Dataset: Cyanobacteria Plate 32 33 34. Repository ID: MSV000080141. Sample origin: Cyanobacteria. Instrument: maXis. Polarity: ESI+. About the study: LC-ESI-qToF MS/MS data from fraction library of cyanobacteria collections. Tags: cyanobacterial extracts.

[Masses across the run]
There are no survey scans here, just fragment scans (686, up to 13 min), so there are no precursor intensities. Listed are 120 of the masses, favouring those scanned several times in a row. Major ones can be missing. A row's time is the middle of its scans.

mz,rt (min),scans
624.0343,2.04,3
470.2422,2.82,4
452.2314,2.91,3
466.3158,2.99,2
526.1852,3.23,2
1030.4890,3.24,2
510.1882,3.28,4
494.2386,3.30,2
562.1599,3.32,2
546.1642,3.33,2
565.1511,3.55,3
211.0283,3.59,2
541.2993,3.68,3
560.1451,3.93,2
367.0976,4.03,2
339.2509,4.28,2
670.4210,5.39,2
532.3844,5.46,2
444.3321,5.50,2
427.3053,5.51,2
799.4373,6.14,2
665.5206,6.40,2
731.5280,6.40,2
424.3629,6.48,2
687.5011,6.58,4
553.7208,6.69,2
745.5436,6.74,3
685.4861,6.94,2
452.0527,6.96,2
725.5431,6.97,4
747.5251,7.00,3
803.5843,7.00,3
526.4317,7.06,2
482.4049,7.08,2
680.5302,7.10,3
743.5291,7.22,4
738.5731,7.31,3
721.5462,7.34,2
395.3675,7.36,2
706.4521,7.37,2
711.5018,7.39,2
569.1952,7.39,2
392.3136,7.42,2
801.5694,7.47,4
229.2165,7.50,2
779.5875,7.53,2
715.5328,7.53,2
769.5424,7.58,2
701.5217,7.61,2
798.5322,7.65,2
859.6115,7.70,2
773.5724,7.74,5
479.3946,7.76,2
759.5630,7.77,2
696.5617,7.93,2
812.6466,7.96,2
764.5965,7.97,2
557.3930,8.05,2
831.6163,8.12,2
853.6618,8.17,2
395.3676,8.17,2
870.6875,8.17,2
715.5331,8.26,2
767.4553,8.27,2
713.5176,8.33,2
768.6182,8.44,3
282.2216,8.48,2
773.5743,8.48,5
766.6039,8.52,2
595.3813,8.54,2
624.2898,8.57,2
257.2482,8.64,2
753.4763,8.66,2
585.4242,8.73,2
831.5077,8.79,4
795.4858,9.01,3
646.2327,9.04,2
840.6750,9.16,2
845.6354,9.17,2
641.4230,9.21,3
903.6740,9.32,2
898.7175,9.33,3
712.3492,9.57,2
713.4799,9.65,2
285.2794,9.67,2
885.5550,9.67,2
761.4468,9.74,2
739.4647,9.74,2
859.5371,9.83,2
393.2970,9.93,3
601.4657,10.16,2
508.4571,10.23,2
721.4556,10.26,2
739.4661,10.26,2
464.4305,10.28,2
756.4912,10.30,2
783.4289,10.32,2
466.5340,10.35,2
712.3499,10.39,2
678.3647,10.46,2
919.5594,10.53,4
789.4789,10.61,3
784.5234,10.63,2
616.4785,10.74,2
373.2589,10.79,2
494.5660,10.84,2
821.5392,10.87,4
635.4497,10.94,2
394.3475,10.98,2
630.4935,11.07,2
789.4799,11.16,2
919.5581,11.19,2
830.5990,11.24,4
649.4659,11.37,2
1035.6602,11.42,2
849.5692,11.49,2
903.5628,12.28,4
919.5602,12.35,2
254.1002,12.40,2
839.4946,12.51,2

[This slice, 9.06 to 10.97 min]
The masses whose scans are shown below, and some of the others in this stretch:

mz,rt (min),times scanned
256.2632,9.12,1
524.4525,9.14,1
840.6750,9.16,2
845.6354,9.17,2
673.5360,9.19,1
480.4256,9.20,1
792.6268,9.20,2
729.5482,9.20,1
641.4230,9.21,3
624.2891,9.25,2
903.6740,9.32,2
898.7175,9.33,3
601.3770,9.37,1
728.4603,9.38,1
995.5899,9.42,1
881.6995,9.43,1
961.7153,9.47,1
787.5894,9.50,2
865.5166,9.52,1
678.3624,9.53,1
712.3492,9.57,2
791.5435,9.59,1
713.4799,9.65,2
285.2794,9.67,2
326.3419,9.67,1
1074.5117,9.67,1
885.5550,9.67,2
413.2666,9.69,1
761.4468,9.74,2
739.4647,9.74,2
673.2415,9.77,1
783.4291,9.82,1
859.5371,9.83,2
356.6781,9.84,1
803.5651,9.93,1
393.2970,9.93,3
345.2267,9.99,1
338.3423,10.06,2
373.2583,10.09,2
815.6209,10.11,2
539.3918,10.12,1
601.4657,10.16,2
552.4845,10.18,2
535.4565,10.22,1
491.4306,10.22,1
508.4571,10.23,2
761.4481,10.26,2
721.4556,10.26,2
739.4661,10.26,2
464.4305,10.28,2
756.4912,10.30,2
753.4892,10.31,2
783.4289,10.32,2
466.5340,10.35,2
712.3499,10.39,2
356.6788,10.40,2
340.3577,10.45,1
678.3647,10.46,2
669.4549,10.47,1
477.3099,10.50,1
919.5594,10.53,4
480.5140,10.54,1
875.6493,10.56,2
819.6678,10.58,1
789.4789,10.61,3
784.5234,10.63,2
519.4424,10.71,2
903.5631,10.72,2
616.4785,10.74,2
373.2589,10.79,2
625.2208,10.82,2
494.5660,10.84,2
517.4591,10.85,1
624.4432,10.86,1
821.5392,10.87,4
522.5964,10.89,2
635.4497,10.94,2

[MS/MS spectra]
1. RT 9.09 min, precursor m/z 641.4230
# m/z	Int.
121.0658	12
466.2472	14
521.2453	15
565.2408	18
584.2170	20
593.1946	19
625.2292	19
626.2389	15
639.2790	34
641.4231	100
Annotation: Fragments with one fitting formula: 121.0658 C8H9O+.

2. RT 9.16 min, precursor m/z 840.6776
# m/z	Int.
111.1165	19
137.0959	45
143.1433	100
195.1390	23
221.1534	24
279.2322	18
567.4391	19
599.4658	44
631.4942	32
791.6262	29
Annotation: Fragments with one fitting formula: 143.1433 C9H19O+, 111.1165 C8H15+.

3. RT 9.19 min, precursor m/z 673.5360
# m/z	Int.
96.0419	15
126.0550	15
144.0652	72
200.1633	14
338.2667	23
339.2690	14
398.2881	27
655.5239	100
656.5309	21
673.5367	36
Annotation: Mass differences fit H2O to 655.5239. Fragments with one fitting formula: 144.0652 C6H10NO3+.

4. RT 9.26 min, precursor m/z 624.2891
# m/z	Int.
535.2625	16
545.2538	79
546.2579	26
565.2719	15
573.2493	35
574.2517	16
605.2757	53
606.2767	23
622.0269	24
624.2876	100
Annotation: Level 4: C32H36F3N7O3 | [M+H]+.
Annotated peaks:
- 565.2719 C30H35F2N6O3+ (loss of C2H2FN)
- 573.2493 C31H30F3N7O+•
- 605.2757 C32H34F3N7O2+•
- 624.2876 C32H37F3N7O3+ (precursor)

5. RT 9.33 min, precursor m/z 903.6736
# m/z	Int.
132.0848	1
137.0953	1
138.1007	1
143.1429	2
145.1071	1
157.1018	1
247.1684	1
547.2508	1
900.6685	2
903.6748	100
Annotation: Fragments with one fitting formula: 157.1018 C12H13+.

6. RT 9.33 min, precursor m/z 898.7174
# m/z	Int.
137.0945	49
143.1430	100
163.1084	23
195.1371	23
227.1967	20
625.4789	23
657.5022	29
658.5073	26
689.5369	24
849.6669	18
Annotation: No annotation.

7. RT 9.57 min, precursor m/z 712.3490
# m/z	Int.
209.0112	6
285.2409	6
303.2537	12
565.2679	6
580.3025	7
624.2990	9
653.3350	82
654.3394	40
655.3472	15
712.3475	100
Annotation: Ranked ion formulas (unconfirmed): C42H50NO9+, score 0.19.

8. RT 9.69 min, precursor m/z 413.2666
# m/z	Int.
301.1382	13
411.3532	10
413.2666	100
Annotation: Ion formula C24H38NaO4+; adduct and structure open. This scan alone may not settle the call.

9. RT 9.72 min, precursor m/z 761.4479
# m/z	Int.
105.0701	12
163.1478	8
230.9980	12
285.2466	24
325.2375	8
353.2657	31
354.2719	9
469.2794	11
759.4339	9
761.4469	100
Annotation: Likely the lipid SQDG 28:0 (C37H70O12S, [M+Na]+). This ion alone may not settle the call.
Annotated peaks:
- 105.0701 C8H9+
- 163.1478 C12H19+
- 325.2375 C19H33O4+
- 353.2657 C19H38NaO4+
- 469.2794 C23H42NaO8+
- 761.4469 C37H70NaO12S+ (precursor)

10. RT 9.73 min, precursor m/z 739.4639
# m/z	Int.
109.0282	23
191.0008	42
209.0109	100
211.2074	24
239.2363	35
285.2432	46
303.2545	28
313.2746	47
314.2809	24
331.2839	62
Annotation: Elutes with scan 9, and together they fit one molecule, C37H70O12S, as [M+Na]+ there and [M+H]+ here. Likely the lipid SQDG 28:0 (C37H70O12S, [M+H]+).
Annotated peaks:
- 109.0282 C6H5O2+
- 191.0008 C6H7O5S+
- 209.0109 C6H9O6S+
- 239.2363 C16H31O+
- 285.2432 C17H33O3+
- 303.2545 C17H35O4+
- 313.2746 C19H37O3+
- 331.2839 C19H39O4+

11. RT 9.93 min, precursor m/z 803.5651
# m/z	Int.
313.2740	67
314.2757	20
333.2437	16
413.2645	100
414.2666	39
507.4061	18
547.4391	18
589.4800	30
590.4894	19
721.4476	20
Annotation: No confident match or formula.

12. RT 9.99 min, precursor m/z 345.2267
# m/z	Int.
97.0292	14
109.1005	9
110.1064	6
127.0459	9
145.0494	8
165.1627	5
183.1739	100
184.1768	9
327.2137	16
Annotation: Ion formula probably C18H33O6+.
Annotated peaks:
- 97.0292 C5H5O2+
- 109.1005 C8H13+
- 145.0494 C6H9O4+
- 165.1627 C12H21+
- 183.1739 C12H23O+

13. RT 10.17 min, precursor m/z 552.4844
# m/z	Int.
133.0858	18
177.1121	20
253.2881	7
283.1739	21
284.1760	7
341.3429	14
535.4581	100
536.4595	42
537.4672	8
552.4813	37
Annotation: Likely formula C30H62O7 ([M+NH4]+, ion C30H66NO7+). Class: Organooxygen compounds.
Chance of each structure for C30H62O7 [M+NH4]+:
- CCCCCCCCCCCCCCCCCCOCCOCCOCCOCCOCCOCCO (49%)
- none of these (51%)
Annotated peaks:
- 253.2881 C18H37+
- 283.1739 C12H27O7+
- 535.4581 C30H63O7+ (loss of NH3)
- 552.4813 C30H66NO7+ (precursor)

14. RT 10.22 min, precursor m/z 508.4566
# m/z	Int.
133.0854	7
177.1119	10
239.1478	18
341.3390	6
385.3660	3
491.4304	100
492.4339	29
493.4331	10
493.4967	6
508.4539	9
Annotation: Likely formula C28H58O6 ([M+NH4]+, ion C28H62NO6+). Class: Organooxygen compounds.
Chance of each structure for C28H58O6 [M+NH4]+:
- 2-[2-[2-[2-(2-octadecoxyethoxy)ethoxy]ethoxy]ethoxy]ethanol, CCCCCCCCCCCCCCCCCCOCCOCCOCCOCCOCCO (44%)
- none of these (56%)
Annotated peaks:
- 239.1478 C10H23O6+
- 491.4304 C28H59O6+ (loss of NH3)
- 508.4539 C28H62NO6+ (precursor)

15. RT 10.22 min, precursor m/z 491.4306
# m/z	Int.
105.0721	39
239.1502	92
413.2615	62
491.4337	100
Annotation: Appears at about the same time as scan 14, and together they fit one molecule, C28H58O6, as [M+NH4]+ there and [M+H]+ here. The ion is then C28H59O6+.

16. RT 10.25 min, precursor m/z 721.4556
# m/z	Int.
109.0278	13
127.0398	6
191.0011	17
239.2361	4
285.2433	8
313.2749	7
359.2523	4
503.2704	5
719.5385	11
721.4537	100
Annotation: Ion formula probably C37H69O11S+. This ion alone may not settle the call.
Annotated peaks:
- 109.0278 C6H5O2+
- 127.0398 C6H7O3+
- 191.0011 C6H7O5S+
- 239.2361 C16H31O+
- 285.2433 C17H33O3+
- 313.2749 C19H37O3+
- 503.2704 C25H43O8S+
- 721.4537 C37H69O11S+ (precursor)

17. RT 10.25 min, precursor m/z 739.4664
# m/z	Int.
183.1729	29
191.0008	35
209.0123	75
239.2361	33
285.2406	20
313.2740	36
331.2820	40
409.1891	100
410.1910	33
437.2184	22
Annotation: Likely the lipid SQDG 28:0 (C37H70O12S, [M+H]+).
Annotated peaks:
- 191.0008 C6H7O5S+
- 209.0123 C6H9O6S+
- 239.2361 C16H31O+
- 285.2406 C17H33O3+
- 313.2740 C19H37O3+
- 331.2820 C19H39O4+
- 409.1891 C18H33O8S+
- 437.2184 C20H37O8S+

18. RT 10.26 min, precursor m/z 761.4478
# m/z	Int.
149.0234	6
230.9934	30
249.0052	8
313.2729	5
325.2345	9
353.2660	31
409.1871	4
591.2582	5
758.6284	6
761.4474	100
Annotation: Appears at about the same time as scan 17, and together they fit one molecule, C37H70O12S, as [M+H]+ there and [M+Na]+ here. Tentatively the lipid SQDG 28:0 (C37H70O12S, [M+Na]+).
Annotated peaks:
- 149.0234 C8H5O3+
- 313.2729 C19H37O3+
- 325.2345 C17H34NaO4+
- 761.4474 C37H70NaO12S+ (precursor)

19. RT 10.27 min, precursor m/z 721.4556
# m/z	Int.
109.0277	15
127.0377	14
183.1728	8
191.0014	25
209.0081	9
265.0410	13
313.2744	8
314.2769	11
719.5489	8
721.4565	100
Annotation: Appears at about the same time as scan 17, and together they fit one molecule, C37H70O12S, as [M+H]+ there and [M+H-H2O]+ here. The ion is then C37H69O11S+.

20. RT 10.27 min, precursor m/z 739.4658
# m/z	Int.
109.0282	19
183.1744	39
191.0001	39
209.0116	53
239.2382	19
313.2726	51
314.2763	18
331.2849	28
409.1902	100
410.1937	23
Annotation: Likely the lipid SQDG 28:0 (C37H70O12S, [M+H]+).
Annotated peaks:
- 109.0282 C6H5O2+
- 183.1744 C12H23O+
- 191.0001 C6H7O5S+
- 209.0116 C6H9O6S+
- 239.2382 C16H31O+
- 313.2726 C19H37O3+
- 331.2849 C19H39O4+
- 409.1902 C18H33O8S+

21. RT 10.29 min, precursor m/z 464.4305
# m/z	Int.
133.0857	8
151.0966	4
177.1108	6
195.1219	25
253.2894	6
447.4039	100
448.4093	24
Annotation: [M+NH4]+ of C26H54O5; a weak lead is 2-[2-[2-(2-octadecoxyethoxy)ethoxy]ethoxy]ethanol, CCCCCCCCCCCCCCCCCCOCCOCCOCCOCCO or something close to it.
Annotated peaks:
- 151.0966 C6H15O4+
- 195.1219 C8H19O5+
- 253.2894 C18H37+
- 447.4039 C26H55O5+ (loss of NH3)

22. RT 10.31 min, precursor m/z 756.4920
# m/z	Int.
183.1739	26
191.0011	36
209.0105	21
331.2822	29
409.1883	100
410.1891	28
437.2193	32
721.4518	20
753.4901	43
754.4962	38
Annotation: Elutes with scan 17, and together they fit one molecule, C37H70O12S, as [M+H]+ there and [M+NH4]+ here. Without that clue: Mass differences fit H2O + NH3 to 721.4518.

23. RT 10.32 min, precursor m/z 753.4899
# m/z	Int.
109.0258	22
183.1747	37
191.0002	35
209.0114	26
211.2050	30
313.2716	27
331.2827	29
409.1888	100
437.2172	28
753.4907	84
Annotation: Ion formula probably C38H74O12P+. This scan alone may not settle the call.

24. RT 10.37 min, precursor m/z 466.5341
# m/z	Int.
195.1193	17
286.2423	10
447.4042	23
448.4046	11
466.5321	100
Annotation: Ion formula probably C32H68N+.

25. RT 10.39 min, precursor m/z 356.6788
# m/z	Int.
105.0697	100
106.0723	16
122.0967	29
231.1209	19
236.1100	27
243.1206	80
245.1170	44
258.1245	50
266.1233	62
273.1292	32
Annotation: Fragments with one fitting formula: 122.0967 C8H12N+, 105.0697 C8H9+.

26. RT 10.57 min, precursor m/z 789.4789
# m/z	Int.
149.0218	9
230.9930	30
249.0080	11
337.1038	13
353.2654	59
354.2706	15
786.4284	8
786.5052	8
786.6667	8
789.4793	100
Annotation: Tentatively the lipid SQDG 30:0 (C39H74O12S, [M+Na]+). This ion alone may not settle the call.
Annotated peaks:
- 149.0218 C6H6NaO3+
- 353.2654 C19H38NaO4+
- 789.4793 C39H74NaO12S+ (precursor)

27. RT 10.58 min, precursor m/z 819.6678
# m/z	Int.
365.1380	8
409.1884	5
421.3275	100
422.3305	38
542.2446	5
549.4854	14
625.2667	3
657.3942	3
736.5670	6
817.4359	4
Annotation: Ion formula probably C48H92NaO8+.
Annotated peaks:
- 421.3275 C24H46NaO4+

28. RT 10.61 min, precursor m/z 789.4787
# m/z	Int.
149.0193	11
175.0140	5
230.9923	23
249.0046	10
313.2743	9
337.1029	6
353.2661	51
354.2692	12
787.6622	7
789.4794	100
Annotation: Tentatively the lipid SQDG 30:0 (C39H74O12S, [M+Na]+). This ion alone may not settle the call.
Annotated peaks:
- 313.2743 C19H37O3+
- 789.4794 C39H74NaO12S+ (precursor)

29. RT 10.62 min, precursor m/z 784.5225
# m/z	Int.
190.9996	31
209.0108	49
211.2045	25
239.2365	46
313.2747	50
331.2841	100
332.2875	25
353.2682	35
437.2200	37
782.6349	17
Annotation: Comes out with scan 26, and the two masses fit one molecule, C39H74O12S, as [M+Na]+ there and [M+NH4]+ here. Tentatively the lipid SQDG 30:0 (C39H74O12S, [M+NH4]+).
Annotated peaks:
- 190.9996 C6H7O5S+
- 209.0108 C6H9O6S+
- 211.2045 C14H27O+
- 239.2365 C16H31O+
- 313.2747 C19H37O3+
- 331.2841 C19H39O4+
- 353.2682 C21H37O4+
- 437.2200 C20H37O8S+

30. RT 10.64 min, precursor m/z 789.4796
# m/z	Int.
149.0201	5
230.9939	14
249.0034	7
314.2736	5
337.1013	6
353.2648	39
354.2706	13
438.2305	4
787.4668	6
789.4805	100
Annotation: Tentatively the lipid SQDG 30:0 (C39H74O12S, [M+Na]+).
Annotated peaks:
- 149.0201 C6H6NaO3+
- 230.9939 C6H8NaO6S+
- 353.2648 C19H38NaO4+
- 789.4805 C39H74NaO12S+ (precursor)

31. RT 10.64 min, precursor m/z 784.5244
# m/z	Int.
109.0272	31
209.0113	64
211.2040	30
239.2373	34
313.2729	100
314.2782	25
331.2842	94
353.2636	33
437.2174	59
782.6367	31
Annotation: Elutes with scan 26, and together they fit one molecule, C39H74O12S, as [M+Na]+ there and [M+NH4]+ here. Tentatively the lipid SQDG 30:0 (C39H74O12S, [M+NH4]+).
Annotated peaks:
- 209.0113 C6H9O6S+
- 239.2373 C16H31O+
- 313.2729 C19H37O3+
- 331.2842 C19H39O4+
- 437.2174 C20H37O8S+

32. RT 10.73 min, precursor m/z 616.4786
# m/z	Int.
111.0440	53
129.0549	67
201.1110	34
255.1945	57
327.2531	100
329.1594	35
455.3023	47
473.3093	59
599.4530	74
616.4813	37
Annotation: Likely formula C34H62O8 ([M+NH4]+, ion C34H66NO8+).
Annotated peaks:
- 111.0440 C6H7O2+
- 129.0549 C6H9O3+
- 201.1110 C10H17O4+
- 255.1945 C15H27O3+
- 327.2531 C19H35O4+
- 329.1594 C16H25O7+
- 473.3093 C25H45O8+
- 599.4530 C34H63O8+ (loss of NH3)
- 616.4813 C34H66NO8+ (precursor)

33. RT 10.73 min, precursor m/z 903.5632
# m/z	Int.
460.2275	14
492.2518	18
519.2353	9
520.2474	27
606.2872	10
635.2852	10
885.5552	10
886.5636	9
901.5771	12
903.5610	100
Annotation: Ion formula probably C55H75N4O7+. This scan alone may not settle the call.
Annotated peaks:
- 460.2275 C32H30NO2+
- 606.2872 C38H40NO6+
- 635.2852 C37H39N4O6+
- 885.5552 C55H73N4O6+ (loss of H2O)
- 886.5636 C55H74N4O6+•
- 903.5610 C55H75N4O7+ (precursor)

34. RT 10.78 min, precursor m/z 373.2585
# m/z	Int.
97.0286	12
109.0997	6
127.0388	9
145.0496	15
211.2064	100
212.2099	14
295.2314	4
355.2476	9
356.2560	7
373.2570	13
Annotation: Ion formula C20H37O6+; adduct and structure open.
Annotated peaks:
- 97.0286 C5H5O2+
- 127.0388 C6H7O3+
- 145.0496 C6H9O4+
- 211.2064 C14H27O+
- 355.2476 C20H35O5+ (loss of H2O)
- 373.2570 C20H37O6+ (precursor)

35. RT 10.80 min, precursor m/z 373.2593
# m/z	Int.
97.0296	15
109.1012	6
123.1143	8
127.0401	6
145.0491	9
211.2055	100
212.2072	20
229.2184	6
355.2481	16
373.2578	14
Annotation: Mass differences fit H2O to 355.2481, C6H10O5 to 211.2055. Fragments with one fitting formula: 109.1012 C8H13+.

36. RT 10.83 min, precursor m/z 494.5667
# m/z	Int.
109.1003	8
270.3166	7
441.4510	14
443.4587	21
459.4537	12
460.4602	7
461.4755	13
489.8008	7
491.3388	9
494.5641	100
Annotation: Ion formula probably C34H72N+.

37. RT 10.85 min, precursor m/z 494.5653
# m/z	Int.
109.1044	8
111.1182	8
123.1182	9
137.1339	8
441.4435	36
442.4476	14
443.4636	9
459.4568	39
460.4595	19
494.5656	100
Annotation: Ion formula probably C34H72N+. This scan alone may not settle the call. Much of the strong signal is not assigned to this ion.

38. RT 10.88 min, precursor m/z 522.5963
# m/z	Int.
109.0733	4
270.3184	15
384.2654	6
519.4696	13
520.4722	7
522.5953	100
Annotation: Ion formula probably C36H76N+.

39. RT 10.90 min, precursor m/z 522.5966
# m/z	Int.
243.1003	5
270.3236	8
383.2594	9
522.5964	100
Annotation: Ion formula C36H76N+; adduct and structure open.

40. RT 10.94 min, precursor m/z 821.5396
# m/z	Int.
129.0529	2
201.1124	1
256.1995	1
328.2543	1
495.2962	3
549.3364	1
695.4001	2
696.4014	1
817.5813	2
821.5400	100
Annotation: Ion formula probably C46H77O12+. This ion alone may not settle the call.

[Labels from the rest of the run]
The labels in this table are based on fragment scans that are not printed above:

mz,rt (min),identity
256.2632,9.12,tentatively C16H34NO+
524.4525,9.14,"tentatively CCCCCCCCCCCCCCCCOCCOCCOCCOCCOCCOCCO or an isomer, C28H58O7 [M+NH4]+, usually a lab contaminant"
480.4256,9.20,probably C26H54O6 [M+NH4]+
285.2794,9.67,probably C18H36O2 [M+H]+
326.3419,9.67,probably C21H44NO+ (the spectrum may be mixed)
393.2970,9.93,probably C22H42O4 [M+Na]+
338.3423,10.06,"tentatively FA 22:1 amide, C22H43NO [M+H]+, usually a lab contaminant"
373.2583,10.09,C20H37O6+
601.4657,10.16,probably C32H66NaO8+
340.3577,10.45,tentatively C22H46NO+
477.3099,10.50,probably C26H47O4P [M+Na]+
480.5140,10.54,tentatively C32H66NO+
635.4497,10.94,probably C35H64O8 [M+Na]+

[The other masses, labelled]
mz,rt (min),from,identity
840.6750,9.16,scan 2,unassigned
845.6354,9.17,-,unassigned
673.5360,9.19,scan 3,unassigned
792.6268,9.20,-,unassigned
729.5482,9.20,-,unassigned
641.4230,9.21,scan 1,unassigned
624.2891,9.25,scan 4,probably C32H36F3N7O3 [M+H]+
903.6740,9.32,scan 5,unassigned
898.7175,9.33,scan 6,unassigned
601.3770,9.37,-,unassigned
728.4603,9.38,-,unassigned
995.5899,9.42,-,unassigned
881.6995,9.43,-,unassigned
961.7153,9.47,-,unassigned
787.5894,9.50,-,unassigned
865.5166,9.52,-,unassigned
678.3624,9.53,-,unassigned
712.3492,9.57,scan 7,unassigned
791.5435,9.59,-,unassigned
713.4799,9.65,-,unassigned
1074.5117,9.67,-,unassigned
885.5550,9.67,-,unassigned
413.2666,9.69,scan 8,probably C24H38NaO4+
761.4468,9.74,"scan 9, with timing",probably [M+Na]+ of the molecule that gives 739.4647 (likely SQDG 28:0)
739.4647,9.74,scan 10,"likely SQDG 28:0, C37H70O12S [M+H]+"
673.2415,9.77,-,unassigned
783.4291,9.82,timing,probably [M+2Na-H]+ of the molecule that gives 739.4647 (likely SQDG 28:0)
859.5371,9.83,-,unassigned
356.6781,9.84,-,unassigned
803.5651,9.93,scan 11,unassigned
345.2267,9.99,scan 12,tentatively C18H33O6+
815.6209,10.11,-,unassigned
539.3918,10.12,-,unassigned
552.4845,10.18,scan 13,probably C30H62O7 [M+NH4]+
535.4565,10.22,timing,probably [M+H]+ of the molecule that gives 552.4845 (C30H62O7)
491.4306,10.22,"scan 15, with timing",probably [M+H]+ of the molecule that gives 508.4571 (C28H58O6)
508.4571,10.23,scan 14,probably C28H58O6 [M+NH4]+
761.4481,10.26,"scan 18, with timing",probably [M+Na]+ of the molecule that gives 739.4661 (likely SQDG 28:0)
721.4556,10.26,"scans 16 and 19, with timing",probably [M+H-H2O]+ of the molecule that gives 739.4661 (likely SQDG 28:0)
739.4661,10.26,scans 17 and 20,"likely SQDG 28:0, C37H70O12S [M+H]+"
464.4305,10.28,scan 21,"tentatively 2-[2-[2-(2-octadecoxyethoxy)ethoxy]ethoxy]ethanol or an isomer, C26H54O5 [M+NH4]+, usually a lab contaminant"
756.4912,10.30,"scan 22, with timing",probably [M+NH4]+ of the molecule that gives 739.4661 (likely SQDG 28:0)
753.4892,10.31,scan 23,tentatively C38H74O12P+
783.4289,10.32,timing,probably [M+2Na-H]+ of the molecule that gives 739.4661 (likely SQDG 28:0)
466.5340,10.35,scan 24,tentatively C32H68N+
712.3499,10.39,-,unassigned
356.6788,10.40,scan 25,unassigned
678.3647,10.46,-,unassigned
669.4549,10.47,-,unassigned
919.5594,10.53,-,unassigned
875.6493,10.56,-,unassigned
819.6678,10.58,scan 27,tentatively C48H92NaO8+
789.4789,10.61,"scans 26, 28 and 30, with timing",probably [M+Na]+ of the molecule that gives 784.5234 (tentatively SQDG 30:0)
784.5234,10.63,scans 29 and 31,"tentatively SQDG 30:0, C39H74O12S [M+NH4]+"
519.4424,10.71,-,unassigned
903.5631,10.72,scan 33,tentatively C55H75N4O7+
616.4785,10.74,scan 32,probably C34H62O8 [M+NH4]+
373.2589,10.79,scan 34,C20H37O6+
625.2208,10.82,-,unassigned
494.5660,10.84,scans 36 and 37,tentatively C34H72N+
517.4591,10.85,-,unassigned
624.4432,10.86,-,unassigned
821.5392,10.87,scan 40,tentatively C46H77O12+
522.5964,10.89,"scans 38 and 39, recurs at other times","tentatively C36H76N+ (perhaps background, or a peak's tail)"

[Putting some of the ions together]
- At 9.74 min, 3 masses probably come from one molecule, likely SQDG 28:0 (C37H70O12S): 739.4647 [M+H]+, 761.4468 [M+Na]+ and 783.4291 [M+2Na-H]+.
- At 10.18 min, 2 masses probably come from one molecule, C30H62O7: 552.4845 [M+NH4]+ and 535.4565 [M+H]+.
- At 10.23 min, 2 masses probably come from one molecule, C28H58O6: 508.4571 [M+NH4]+ and 491.4306 [M+H]+.
- At 10.26 min, 5 masses probably come from one molecule, likely SQDG 28:0 (C37H70O12S): 739.4661 [M+H]+, 761.4481 [M+Na]+, 756.4912 [M+NH4]+, 721.4556 [M+H-H2O]+ and 783.4289 [M+2Na-H]+.
- At 10.63 min, 2 masses probably come from one molecule, tentatively SQDG 30:0 (C39H74O12S): 784.5234 [M+NH4]+ and 789.4789 [M+Na]+.